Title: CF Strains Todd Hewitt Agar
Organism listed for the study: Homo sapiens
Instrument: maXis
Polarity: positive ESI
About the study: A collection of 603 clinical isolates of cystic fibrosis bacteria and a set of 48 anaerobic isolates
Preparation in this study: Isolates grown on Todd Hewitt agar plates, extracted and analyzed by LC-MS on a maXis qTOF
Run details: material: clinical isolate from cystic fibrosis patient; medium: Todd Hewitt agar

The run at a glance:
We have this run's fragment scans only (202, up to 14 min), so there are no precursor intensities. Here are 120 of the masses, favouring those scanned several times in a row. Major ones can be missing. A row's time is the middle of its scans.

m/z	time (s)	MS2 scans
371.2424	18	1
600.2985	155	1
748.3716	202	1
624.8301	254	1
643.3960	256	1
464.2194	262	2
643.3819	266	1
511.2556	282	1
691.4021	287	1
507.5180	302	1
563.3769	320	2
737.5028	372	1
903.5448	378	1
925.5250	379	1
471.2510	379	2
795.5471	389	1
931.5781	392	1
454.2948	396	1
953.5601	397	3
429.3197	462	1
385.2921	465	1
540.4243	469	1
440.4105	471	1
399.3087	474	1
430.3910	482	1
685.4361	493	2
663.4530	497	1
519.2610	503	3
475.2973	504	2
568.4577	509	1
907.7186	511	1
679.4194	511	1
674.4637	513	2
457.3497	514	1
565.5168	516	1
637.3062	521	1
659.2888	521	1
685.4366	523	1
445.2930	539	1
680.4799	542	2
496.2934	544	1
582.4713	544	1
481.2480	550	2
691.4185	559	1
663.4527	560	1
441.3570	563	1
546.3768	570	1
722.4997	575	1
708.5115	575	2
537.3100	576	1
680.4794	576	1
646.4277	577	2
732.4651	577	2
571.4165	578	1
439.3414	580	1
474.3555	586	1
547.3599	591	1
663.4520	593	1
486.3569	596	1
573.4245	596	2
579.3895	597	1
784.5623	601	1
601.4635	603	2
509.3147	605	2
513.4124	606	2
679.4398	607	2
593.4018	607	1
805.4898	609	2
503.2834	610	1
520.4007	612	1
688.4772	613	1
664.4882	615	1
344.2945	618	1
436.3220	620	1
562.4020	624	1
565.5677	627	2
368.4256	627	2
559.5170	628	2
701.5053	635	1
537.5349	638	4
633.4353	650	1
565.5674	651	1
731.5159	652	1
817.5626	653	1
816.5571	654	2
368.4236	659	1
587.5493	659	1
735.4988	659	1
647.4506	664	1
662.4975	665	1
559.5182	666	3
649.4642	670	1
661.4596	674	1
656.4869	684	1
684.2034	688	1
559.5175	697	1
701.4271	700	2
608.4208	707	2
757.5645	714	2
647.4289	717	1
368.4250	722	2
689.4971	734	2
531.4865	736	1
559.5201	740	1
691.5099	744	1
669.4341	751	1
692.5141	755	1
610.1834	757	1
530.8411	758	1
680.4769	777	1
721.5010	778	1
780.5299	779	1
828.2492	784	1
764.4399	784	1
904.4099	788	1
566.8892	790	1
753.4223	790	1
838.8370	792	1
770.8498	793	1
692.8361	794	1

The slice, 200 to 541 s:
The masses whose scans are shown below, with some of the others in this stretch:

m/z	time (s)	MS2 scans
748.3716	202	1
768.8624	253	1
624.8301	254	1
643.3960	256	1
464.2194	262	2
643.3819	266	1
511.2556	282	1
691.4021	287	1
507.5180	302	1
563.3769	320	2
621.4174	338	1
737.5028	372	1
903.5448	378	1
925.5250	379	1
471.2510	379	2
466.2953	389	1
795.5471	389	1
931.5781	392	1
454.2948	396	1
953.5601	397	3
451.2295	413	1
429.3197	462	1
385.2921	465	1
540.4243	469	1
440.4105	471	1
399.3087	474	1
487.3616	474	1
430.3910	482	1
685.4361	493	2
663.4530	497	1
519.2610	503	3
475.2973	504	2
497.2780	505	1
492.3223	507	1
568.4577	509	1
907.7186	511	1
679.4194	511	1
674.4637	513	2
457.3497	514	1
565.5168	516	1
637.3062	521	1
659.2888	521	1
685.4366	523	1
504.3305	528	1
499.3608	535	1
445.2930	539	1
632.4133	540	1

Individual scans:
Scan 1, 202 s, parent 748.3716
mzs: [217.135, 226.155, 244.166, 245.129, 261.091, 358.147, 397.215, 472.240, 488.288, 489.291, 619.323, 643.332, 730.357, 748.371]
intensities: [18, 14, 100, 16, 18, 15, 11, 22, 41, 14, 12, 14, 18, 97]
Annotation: Likely CSCCC(NC(=O)C(N)CCC(=O)O)C(=O)N1CCCC1C(=O)NC(Cc1ccccc1)C(=O)N1CCCC1C(=O)NC(CCCCN)C(=O)O or a close isomer (C35H53N7O9S, [M+H]+). (p = 0.74). Class: Polypeptides.
Annotated peaks: 217.135 C10H21N2OS+; 226.155 C11H20N3O2+; 245.129 C14H17N2O2+; 730.357 C35H52N7O8S+ (loss of H2O); 748.371 C35H54N7O9S+ (precursor)

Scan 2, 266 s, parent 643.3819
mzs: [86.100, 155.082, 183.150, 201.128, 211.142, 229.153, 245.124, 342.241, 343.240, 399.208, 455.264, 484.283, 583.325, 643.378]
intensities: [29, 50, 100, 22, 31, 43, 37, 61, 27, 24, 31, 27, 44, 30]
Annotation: Tentative composition C33H51N6O7+. A better scan would help confirm this. (p = 0.68).
Annotated peaks: 155.082 C7H11N2O2+; 201.128 C14H17O+; 229.153 C11H21N2O3+; 245.124 C9H17N4O4+; 342.241 C22H32NO2+; 343.240 C26H31+; 583.325 C30H43N6O6+ (loss of C3H8O); 643.378 C33H51N6O7+ (precursor)
Possible structures for C33H50N6O7 [M+H]+ (probability): CCC(C)C(NC(=O)C1CCCN1C(=O)C(Cc1ccccc1)NC(=O)C1CCCN1C(=O)CN)C(=O)NC(CC(C)C)C(=O)O: 0.06; CCC(C)C(NC(=O)C(NC(=O)C1CCCN1C(=O)C(Cc1ccccc1)NC(=O)C1CCCN1C(=O)CN)C(C)CC)C(=O)O: 0.06; other: 0.88

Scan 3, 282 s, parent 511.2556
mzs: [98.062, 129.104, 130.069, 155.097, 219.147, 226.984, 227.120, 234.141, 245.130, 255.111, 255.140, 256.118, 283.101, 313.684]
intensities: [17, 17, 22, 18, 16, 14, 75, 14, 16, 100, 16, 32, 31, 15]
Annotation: Likely formula C27H34N4O6 ([M+H]+, ion C27H35N4O6+). A better scan would help confirm this. (p = 0.89).
Annotated peaks: 245.130 C19H17+; 255.111 C15H15N2O2+; 256.118 C12H18NO5+; 283.101 C11H15N4O5+

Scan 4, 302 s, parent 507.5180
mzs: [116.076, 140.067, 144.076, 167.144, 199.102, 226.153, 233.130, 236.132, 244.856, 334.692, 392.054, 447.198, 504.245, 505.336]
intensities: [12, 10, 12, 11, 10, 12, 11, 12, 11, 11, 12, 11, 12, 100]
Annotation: Unassigned.

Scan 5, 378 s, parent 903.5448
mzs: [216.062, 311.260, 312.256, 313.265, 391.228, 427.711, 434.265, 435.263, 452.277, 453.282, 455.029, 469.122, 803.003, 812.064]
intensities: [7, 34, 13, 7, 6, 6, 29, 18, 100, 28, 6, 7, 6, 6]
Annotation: Tentative composition C42H85N2O14P2+. (p = 0.82). Class: Glycerophospholipids.
Annotated peaks: 216.062 C5H15NO6P+

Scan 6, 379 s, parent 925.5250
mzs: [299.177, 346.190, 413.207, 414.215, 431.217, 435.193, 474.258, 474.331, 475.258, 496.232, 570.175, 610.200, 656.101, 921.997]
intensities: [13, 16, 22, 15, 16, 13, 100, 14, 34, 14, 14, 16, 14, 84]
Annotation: A weak lead: LPE 16:1, C21H42NO7P, [2M+Na]+. Another ion of the same compound would help confirm this. (p = 0.54)

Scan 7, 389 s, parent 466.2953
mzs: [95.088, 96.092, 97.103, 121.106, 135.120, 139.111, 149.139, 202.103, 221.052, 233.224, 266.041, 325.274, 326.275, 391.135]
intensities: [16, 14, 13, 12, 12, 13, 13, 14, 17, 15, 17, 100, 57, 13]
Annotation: [M+H]+ of LPE 17:1, C22H44NO7P (rule-based lipid annotation).
Annotated peaks: 139.111 C9H15O+; 233.224 C17H29+; 325.274 C20H37O3+

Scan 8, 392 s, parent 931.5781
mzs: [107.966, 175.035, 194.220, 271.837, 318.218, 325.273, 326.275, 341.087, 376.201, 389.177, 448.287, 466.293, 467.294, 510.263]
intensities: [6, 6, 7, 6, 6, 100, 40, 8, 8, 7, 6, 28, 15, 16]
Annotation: Appears at about the same time as scan 7, and the two masses fit one molecule, C22H44NO7P, as [M+H]+ there and [2M+H]+ here. The ion is then C44H89N2O14P2+.

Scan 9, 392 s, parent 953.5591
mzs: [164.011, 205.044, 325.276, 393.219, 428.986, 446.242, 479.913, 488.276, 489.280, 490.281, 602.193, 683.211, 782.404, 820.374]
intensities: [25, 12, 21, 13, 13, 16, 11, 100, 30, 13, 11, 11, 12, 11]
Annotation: Probably LPE 17:1, C22H44NO7P, as [2M+Na]+. Another ion of the same compound would help confirm this. (p = 0.73)

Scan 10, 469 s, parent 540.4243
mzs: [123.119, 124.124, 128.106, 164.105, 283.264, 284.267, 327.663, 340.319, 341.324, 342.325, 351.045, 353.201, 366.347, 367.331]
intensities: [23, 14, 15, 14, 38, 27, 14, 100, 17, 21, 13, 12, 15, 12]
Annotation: Tentative composition C31H58NO6+.

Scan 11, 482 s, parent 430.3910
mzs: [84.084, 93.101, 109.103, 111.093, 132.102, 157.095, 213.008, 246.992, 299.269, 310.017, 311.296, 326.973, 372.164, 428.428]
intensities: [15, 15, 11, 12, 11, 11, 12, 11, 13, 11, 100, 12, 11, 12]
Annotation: Tentative composition C25H52NO4+. A better scan would help confirm this. Much of the strong signal is not assigned to this ion.

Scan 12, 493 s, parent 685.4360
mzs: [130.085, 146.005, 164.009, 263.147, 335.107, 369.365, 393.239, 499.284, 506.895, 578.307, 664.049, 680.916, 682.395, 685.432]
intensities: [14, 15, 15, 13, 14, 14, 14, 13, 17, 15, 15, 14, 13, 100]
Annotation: The ion is C42H63NaO4P+. Another ion of the same compound would help confirm this.

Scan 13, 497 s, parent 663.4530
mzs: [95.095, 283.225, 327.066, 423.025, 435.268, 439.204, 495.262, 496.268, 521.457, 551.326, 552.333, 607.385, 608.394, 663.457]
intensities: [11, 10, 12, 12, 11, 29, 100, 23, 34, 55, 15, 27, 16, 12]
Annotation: [M+H]+ of C42H63O4P; a weak lead is Tris(2,4-di-tert-butylphenyl)phosphate, CC(C)(C)c1ccc(OP(=O)(Oc2ccc(C(C)(C)C)cc2C(C)(C)C)Oc2ccc(C(C)(C)C)cc2C(C)(C)C)c(C(C)(C)C)c1 or something close to it. (p = 0.58). Class: Organic phosphoric acids and derivatives.
Annotated peaks: 435.268 C25H40O4P+; 439.204 C26H32O4P+; 495.262 C30H40O4P+; 551.326 C34H48O4P+; 607.385 C38H56O4P+ (loss of C4H8); 663.457 C42H64O4P+ (precursor)
Possible structures for C42H63O4P [M+H]+ (probability): Tris(2,4-di-tert-butylphenyl)phosphate, CC(C)(C)c1ccc(OP(=O)(Oc2ccc(C(C)(C)C)cc2C(C)(C)C)Oc2ccc(C(C)(C)C)cc2C(C)(C)C)c(C(C)(C)C)c1: 0.43; tris(2,6-ditert-butylphenyl) phosphate, CC(C)(C)c1cccc(C(C)(C)C)c1OP(=O)(Oc1c(C(C)(C)C)cccc1C(C)(C)C)Oc1c(C(C)(C)C)cccc1C(C)(C)C: 0.07; other: 0.50

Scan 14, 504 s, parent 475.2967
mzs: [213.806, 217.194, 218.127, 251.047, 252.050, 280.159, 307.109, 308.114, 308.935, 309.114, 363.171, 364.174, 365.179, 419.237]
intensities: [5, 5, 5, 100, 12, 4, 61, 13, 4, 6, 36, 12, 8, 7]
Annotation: Tentative composition C28H44O4P+.

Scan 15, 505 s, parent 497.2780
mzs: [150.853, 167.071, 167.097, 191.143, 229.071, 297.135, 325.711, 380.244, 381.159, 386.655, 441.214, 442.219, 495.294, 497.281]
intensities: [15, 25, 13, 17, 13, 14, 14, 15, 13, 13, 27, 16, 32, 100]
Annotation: Tentative composition C28H43NaO4P+. Another ion of the same compound would help confirm this.

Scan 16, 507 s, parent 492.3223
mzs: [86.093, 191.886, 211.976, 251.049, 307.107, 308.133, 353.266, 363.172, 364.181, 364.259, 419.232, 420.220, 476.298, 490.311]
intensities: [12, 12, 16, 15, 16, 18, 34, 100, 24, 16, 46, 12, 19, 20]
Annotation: Tentative composition C28H47NO4P+. Another ion of the same compound would help confirm this.

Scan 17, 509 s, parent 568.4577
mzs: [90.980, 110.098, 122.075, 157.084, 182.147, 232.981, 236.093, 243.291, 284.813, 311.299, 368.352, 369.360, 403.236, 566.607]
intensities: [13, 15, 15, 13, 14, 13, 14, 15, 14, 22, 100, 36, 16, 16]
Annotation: Tentative composition C33H62NO6+. A better scan would help confirm this.

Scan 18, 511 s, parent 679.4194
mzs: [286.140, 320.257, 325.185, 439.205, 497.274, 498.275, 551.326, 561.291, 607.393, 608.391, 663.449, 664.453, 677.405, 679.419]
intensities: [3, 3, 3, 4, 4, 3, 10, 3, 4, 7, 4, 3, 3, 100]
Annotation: Tentative composition C39H60NaO8+. Another ion of the same compound would help confirm this.

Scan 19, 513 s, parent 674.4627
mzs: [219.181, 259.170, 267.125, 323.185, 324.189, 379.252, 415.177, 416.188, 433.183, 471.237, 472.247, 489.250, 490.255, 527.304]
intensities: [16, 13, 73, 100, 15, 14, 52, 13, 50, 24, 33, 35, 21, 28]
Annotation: Tentative composition C39H64NO8+. (p = 0.78).
Annotated peaks: 259.170 C17H23O2+; 323.185 C18H27O5+; 433.183 C23H29O8+; 489.250 C27H37O8+

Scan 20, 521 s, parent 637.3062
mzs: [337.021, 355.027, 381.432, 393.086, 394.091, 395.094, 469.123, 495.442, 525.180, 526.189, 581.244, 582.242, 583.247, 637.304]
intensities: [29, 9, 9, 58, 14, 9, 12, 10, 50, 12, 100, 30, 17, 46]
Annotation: Tentative composition C23H46N6NaO13+. A better scan would help confirm this.

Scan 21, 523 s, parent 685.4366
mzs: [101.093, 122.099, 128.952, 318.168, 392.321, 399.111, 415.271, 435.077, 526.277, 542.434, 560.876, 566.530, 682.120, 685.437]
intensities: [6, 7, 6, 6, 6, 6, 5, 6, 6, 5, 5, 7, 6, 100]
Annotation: Tentative composition C42H63NaO4P+. Another ion of the same compound would help confirm this.

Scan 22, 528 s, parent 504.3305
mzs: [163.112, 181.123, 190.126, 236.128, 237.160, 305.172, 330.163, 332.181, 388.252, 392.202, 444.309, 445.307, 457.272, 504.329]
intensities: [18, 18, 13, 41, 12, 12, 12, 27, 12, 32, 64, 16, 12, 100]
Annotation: Precursor loses C2H4O2 to 444.309.

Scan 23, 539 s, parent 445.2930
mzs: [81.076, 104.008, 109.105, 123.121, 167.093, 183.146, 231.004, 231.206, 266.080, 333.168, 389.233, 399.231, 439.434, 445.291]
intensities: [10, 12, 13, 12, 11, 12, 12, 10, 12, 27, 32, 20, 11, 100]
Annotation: Tentative composition C25H42NaO5+. Another ion of the same compound would help confirm this.

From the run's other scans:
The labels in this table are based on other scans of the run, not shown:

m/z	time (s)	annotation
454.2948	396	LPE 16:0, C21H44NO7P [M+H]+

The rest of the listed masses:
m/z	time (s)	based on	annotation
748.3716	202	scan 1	likely CSCCC(NC(=O)C(N)CCC(=O)O)C(=O)N1CCCC1C(=O)NC(Cc1ccccc1)C(=O)N1CCCC1C(=O)NC(CCCCN)C(=O)O or an isomer, C35H53N7O9S [M+H]+
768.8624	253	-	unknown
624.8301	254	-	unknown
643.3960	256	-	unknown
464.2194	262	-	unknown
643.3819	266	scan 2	tentatively C33H51N6O7+
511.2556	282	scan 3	probably C27H34N4O6 [M+H]+
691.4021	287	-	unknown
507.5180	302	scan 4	unknown
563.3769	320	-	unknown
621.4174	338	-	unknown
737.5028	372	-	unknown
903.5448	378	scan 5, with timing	probably [2M+H]+ of the molecule that gives 925.5250 (tentatively LPE 16:1)
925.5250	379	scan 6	tentatively LPE 16:1, C21H42NO7P [2M+Na]+
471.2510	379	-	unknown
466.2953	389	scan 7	LPE 17:1, C22H44NO7P [M+H]+
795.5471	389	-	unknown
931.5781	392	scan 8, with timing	probably [2M+H]+ of the molecule that gives 466.2953 (LPE 17:1)
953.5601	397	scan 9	likely LPE 17:1, C22H44NO7P [2M+Na]+
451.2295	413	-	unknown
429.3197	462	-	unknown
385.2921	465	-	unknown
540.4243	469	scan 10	tentatively C31H58NO6+
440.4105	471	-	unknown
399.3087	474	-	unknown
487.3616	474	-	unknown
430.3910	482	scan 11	tentatively C25H52NO4+ (the spectrum may be mixed)
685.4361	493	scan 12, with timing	probably [M+Na]+ of the molecule that gives 663.4530 (tentatively Tris(2,4-di-tert-butylphenyl)phosphate or an isomer), usually a lab contaminant
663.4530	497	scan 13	tentatively Tris(2,4-di-tert-butylphenyl)phosphate or an isomer, C42H63O4P [M+H]+, usually a lab contaminant
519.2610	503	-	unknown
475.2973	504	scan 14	tentatively C28H44O4P+
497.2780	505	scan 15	tentatively C28H43NaO4P+
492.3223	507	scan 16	tentatively C28H47NO4P+
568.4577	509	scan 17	tentatively C33H62NO6+
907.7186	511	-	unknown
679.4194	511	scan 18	tentatively C39H60NaO8+
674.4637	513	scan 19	tentatively C39H64NO8+
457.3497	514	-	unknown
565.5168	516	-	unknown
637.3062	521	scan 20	tentatively C23H46N6NaO13+
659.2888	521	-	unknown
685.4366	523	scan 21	tentatively C42H63NaO4P+
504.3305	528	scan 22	unknown
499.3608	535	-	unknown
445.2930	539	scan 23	tentatively C25H42NaO5+
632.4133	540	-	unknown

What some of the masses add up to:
- At 379 s, 2 masses probably come from one molecule, tentatively LPE 16:1 (C21H42NO7P): 925.5250 [2M+Na]+ and 903.5448 [2M+H]+.
- At 389 s, 2 masses probably come from one molecule, LPE 17:1 (C22H44NO7P): 466.2953 [M+H]+ and 931.5781 [2M+H]+.
- At 497 s, 2 masses probably come from one molecule, tentatively Tris(2,4-di-tert-butylphenyl)phosphate or an isomer (C42H63O4P), usually a lab contaminant: 663.4530 [M+H]+ and 685.4361 [M+Na]+.